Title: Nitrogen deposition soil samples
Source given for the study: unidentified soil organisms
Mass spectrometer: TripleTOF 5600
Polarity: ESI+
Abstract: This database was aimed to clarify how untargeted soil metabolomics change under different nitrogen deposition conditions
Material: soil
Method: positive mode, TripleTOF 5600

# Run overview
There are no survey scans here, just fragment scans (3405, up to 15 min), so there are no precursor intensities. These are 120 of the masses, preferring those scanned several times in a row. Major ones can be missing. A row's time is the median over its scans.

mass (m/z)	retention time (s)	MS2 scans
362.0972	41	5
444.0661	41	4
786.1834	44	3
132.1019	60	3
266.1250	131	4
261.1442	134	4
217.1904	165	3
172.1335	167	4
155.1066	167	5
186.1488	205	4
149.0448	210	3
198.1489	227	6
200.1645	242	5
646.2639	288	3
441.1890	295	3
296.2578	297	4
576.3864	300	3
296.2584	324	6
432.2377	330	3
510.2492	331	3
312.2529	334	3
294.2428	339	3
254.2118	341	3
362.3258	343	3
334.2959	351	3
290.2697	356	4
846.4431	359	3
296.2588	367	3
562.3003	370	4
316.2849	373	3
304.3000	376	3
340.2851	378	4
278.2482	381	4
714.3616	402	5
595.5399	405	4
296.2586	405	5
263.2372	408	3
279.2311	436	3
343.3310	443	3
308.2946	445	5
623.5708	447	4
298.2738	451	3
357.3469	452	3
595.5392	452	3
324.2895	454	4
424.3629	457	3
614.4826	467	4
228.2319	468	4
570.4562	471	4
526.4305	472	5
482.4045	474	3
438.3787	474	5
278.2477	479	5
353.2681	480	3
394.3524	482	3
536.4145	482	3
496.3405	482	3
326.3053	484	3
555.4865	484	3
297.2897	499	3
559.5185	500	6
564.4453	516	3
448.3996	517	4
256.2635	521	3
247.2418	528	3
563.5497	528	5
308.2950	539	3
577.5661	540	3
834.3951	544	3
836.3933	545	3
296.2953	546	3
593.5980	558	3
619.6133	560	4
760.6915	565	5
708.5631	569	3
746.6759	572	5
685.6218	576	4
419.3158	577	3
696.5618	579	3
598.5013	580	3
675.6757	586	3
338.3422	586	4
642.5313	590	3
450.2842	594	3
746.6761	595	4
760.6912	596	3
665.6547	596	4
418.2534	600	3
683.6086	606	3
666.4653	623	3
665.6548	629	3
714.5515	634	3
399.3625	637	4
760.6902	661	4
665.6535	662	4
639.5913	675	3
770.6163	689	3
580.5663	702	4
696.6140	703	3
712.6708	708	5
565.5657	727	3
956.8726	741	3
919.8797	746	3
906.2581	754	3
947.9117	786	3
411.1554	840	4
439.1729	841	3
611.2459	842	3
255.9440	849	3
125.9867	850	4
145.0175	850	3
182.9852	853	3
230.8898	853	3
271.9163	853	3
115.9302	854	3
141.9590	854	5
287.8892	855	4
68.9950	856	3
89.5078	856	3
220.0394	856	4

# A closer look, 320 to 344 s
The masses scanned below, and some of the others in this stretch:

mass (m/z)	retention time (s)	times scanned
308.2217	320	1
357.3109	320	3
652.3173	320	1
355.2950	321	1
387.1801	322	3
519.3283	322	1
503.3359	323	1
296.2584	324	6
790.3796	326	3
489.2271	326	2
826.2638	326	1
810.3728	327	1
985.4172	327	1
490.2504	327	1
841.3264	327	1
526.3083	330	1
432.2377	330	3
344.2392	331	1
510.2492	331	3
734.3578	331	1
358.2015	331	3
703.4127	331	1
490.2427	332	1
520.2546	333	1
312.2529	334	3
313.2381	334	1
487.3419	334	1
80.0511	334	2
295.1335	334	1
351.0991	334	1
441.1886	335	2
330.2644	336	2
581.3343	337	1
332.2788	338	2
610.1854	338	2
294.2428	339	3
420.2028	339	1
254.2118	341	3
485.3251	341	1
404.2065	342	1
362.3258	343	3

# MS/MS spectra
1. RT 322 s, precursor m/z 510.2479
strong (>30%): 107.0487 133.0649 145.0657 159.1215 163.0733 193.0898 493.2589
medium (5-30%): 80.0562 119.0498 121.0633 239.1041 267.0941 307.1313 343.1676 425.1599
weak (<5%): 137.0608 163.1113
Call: Tentative composition C29H36NO7+. A better scan would help confirm this. Estimated probability 0.89.
Peak assignments:
  m/z 425.1599 C24H25O7+ (loss of C5H11N)
  m/z 343.1676 C24H23O2+
  m/z 307.1313 C20H19O3+
  m/z 163.1113 C11H15O+
  m/z 145.0657 C10H9O+
  m/z 137.0608 C8H9O2+
  m/z 133.0649 C9H9O+
  m/z 121.0633 C8H9O+
  m/z 119.0498 C8H7O+
  m/z 107.0487 C7H7O+

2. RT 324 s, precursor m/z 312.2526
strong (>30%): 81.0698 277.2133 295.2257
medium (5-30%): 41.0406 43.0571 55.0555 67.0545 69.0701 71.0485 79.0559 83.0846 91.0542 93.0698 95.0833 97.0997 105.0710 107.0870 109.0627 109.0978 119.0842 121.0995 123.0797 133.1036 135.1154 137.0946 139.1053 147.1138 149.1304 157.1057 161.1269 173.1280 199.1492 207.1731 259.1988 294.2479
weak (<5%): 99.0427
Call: Ion formula C18H34NO3+; adduct and structure open. Estimated probability 1.00.
Peak assignments:
  m/z 295.2257 C18H31O3+ (loss of NH3)
  m/z 207.1731 C14H23O+
  m/z 199.1492 C15H19+
  m/z 137.0946 C9H13O+
  m/z 135.1154 C10H15+
  m/z 123.0797 C8H11O+
  m/z 119.0842 C9H11+
  m/z 107.0870 C8H11+
  m/z 105.0710 C8H9+
  m/z 99.0427 C5H7O2+
  m/z 97.0997 C7H13+
  m/z 93.0698 C7H9+
  m/z 91.0542 C7H7+
  m/z 83.0846 C6H11+
  m/z 81.0698 C6H9+
  m/z 71.0485 C4H7O+
  m/z 69.0701 C5H9+
  m/z 67.0545 C5H7+
  m/z 55.0555 C4H7+

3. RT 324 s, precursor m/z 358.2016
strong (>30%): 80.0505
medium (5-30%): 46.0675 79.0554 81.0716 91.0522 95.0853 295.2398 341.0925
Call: Tentative composition C21H28NO4+. Estimated probability 0.63.
Peak assignments:
  m/z 95.0853 C7H11+
  m/z 80.0505 C5H6N+
  m/z 79.0554 C6H7+

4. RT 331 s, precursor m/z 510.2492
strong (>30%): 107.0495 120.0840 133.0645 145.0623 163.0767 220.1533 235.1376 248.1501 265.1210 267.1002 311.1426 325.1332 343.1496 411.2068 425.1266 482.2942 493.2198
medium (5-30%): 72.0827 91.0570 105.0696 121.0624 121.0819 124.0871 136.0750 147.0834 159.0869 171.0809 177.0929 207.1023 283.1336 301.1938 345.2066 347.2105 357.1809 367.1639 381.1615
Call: Ion formula C29H36NO7+; adduct and structure open. A better scan would help confirm this. Estimated probability 0.96.
Peak assignments:
  m/z 493.2198 C29H33O7+ (loss of NH3)
  m/z 345.2066 C21H29O4+
  m/z 301.1938 C23H25+
  m/z 283.1336 C18H19O3+
  m/z 267.1002 C17H15O3+
  m/z 265.1210 C18H17O2+
  m/z 248.1501 C11H22NO5+
  m/z 220.1533 C10H22NO4+
  m/z 207.1023 C12H15O3+
  m/z 171.0809 C12H11O+
  m/z 163.0767 C10H11O2+
  m/z 133.0645 C9H9O+
  m/z 107.0495 C7H7O+
  m/z 105.0696 C8H9+

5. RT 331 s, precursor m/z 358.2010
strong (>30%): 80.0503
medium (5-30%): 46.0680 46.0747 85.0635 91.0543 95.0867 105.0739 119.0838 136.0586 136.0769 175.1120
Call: Fragments with one fitting formula: 95.0867 C7H11+, 91.0543 C7H7+, 80.0503 C5H6N+. Formula: undetermined. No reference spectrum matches.

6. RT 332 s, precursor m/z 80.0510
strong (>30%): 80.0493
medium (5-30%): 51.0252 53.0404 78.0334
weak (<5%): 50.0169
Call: Ion formula C5H6N+; adduct and structure open.

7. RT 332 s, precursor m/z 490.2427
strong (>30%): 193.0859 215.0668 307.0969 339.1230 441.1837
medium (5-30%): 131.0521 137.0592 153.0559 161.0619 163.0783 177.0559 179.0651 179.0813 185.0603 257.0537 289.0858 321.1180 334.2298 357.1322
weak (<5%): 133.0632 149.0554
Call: Ion formula C26H36NO8+; adduct and structure open. Some main peaks are unassigned, so the spectrum may be mixed.

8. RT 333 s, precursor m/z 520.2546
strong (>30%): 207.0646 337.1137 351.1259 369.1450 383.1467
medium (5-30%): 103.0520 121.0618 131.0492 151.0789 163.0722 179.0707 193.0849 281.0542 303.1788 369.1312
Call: Ion formula C27H38NO9+; adduct and structure open. A better scan would help confirm this. Estimated probability 0.95.
Peak assignments:
  m/z 303.1788 C15H27O6+
  m/z 207.0646 C11H11O4+
  m/z 193.0849 C11H13O3+
  m/z 179.0707 C10H11O3+
  m/z 131.0492 C9H7O+

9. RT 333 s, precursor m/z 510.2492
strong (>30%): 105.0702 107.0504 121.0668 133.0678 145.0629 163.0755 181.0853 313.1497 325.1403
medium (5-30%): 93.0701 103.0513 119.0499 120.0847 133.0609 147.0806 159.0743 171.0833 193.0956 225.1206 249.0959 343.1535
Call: Ion formula C29H36NO7+; adduct and structure open. Estimated probability 0.98.
Peak assignments:
  m/z 343.1535 C20H23O5+
  m/z 325.1403 C20H21O4+
  m/z 249.0959 C10H17O7+
  m/z 181.0853 C10H13O3+
  m/z 163.0755 C10H11O2+
  m/z 147.0806 C10H11O+
  m/z 119.0499 C8H7O+
  m/z 107.0504 C7H7O+
  m/z 105.0702 C8H9+
  m/z 93.0701 C7H9+

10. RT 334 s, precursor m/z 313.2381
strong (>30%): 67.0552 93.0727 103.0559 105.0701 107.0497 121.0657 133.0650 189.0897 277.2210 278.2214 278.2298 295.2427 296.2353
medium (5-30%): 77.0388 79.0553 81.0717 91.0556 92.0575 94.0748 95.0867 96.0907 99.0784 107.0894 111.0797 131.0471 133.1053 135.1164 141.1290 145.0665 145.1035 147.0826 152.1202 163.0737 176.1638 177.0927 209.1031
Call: Tentative composition C18H33O4+.

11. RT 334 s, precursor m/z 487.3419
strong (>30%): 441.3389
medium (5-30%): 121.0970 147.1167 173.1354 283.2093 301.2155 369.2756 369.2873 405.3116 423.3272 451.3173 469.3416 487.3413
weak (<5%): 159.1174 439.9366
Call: Ion C30H47O5+, likely [M+H]+ of C30H46O5; structure open. Estimated probability 0.92.
Peak assignments:
  m/z 487.3413 precursor
  m/z 451.3173 C30H43O3+ (loss of 2 H2O)
  m/z 441.3389 C29H45O3+ (loss of CH2O2)
  m/z 423.3272 C29H43O2+ (loss of CH2O2 + H2O)
  m/z 405.3116 C29H41O+
  m/z 369.2756 C25H37O2+
  m/z 301.2155 C20H29O2+
  m/z 159.1174 C12H15+
  m/z 147.1167 C11H15+

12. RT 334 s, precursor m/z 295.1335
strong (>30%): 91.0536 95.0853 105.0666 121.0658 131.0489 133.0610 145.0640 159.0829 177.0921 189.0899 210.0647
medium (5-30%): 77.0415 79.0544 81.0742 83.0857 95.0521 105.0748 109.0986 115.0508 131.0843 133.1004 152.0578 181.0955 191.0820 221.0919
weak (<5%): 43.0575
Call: Tentative composition C19H19O3+. Estimated probability 0.83.
Peak assignments:
  m/z 189.0899 C12H13O2+
  m/z 177.0921 C11H13O2+
  m/z 145.0640 C10H9O+
  m/z 133.1004 C10H13+
  m/z 131.0843 C10H11+
  m/z 131.0489 C9H7O+
  m/z 121.0658 C8H9O+
  m/z 95.0853 C7H11+
  m/z 91.0536 C7H7+
  m/z 83.0857 C6H11+
  m/z 79.0544 C6H7+
Chance of each structure for C19H18O3 [M+H]+:
  COc1ccc(C=C2CCc3ccc(OC)cc3C2=O)cc1, p=14%
  not listed, p=86%

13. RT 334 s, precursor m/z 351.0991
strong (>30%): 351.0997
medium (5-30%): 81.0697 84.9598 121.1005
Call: Tentative composition C19H20KO4+. This ion alone may not settle the call. Estimated probability 0.64.
Peak assignments:
  m/z 351.0997 precursor
  m/z 121.1005 C9H13+
  m/z 81.0697 C6H9+

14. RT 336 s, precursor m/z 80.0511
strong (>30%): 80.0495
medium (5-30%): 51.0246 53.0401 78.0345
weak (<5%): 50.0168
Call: Ion formula C5H6N+; adduct and structure open.

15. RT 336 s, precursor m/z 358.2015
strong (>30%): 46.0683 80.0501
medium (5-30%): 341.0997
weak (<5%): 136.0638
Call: Tentative composition C21H28NO4+. Some main peaks are unassigned, so the spectrum may be mixed.

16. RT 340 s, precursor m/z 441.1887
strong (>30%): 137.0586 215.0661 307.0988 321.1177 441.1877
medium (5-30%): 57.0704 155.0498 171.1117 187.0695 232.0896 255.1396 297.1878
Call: Ion C25H29O7+, likely [M+H]+ of C25H28O7; structure open. A better scan would help confirm this. Estimated probability 0.75.
Peak assignments:
  m/z 441.1877 precursor
  m/z 307.0988 C19H15O4+
  m/z 255.1396 C17H19O2+
  m/z 155.0498 C11H7O+
  m/z 137.0586 C8H9O2+
  m/z 57.0704 C4H9+
Chance of each structure for C25H28O7 [M+H]+:
  COc1cc(C2Oc3c(OC)cc(C=CC=O)cc3C2COC(=O)CC(C)C)ccc1O, p=35%
  not listed, p=65%

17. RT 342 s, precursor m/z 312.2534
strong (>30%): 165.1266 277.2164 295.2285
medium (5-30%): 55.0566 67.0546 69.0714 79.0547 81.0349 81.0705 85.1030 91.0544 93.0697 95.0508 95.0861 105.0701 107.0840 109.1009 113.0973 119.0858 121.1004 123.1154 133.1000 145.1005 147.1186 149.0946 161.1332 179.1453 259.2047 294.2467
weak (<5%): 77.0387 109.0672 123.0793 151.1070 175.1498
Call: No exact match. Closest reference: 5-(1,2,4a,5-tetramethyl-7-oxo-3,4,8,8a-tetrahydro-2H-naphthalen-1-yl)-3-methylpentanoic acid, CC1=CC(=O)CC2C1(C)CCC(C)C2(C)CCC(C)CC(=O)O ([M+NH4]+ 338.2690), shifted by -26.0157 (-C2H2). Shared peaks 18, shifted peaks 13. Ion C18H34NO3+, neutral C18H30O3. The scaffold is a hypothesis.
Peak assignments:
  m/z 295.2285 C18H31O3+ (loss of NH3)
  m/z 277.2164 C18H29O2+ (loss of H2O + NH3)
  m/z 259.2047 C18H27O+ (loss of 2 H2O + NH3)
  m/z 165.1266 C11H17O+
  m/z 161.1332 C12H17+
  m/z 145.1005 C11H13+
  m/z 133.1000 C10H13+
  m/z 123.1154 C9H15+
  m/z 123.0793 C8H11O+
  m/z 121.1004 C9H13+
  m/z 119.0858 C9H11+
  m/z 109.1009 C8H13+
  m/z 107.0840 C8H11+
  m/z 105.0701 C8H9+
  m/z 95.0861 C7H11+
  m/z 93.0697 C7H9+
  m/z 91.0544 C7H7+
  m/z 81.0705 C6H9+
  m/z 79.0547 C6H7+
  m/z 67.0546 C5H7+

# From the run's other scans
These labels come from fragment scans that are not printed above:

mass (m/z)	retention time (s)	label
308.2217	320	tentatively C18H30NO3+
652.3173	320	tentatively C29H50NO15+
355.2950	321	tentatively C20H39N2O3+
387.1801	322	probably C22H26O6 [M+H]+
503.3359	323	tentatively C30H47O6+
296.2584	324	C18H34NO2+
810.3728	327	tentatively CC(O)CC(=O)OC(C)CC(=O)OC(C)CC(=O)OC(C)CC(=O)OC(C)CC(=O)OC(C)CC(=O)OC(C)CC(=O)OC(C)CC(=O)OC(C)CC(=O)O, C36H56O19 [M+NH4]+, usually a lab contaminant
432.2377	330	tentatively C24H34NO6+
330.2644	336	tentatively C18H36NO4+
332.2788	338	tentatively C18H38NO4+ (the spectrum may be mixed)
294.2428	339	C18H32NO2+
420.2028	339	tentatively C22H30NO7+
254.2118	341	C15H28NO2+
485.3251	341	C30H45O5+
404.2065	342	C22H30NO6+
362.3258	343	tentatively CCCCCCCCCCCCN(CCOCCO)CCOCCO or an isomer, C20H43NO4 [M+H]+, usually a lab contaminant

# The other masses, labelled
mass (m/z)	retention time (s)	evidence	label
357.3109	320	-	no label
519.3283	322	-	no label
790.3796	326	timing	probably [2M+NH4]+ of the molecule that gives 387.1801 (C22H26O6)
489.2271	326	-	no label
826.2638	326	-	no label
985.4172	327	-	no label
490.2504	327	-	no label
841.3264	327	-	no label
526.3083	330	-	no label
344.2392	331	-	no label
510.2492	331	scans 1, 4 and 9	tentatively C29H36NO7+
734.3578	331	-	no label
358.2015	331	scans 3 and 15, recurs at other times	tentatively C21H28NO4+ (perhaps background, or a peak's tail)
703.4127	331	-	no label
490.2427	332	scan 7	probably C26H36NO8+ (the spectrum may be mixed)
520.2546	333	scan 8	probably C27H38NO9+
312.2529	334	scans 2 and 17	probably C18H30O3 [M+NH4]+
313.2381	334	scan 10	tentatively C18H33O4+
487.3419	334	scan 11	probably C30H46O5 [M+H]+
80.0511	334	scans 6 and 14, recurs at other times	probably C5H6N+ (perhaps background, or a peak's tail)
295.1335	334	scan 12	tentatively C19H19O3+
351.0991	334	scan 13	tentatively C19H20KO4+
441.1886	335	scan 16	probably C25H28O7 [M+H]+
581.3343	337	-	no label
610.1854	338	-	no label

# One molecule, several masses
- At 322 s, 2 masses probably come from one molecule, C22H26O6: 387.1801 [M+H]+ and 790.3796 [2M+NH4]+.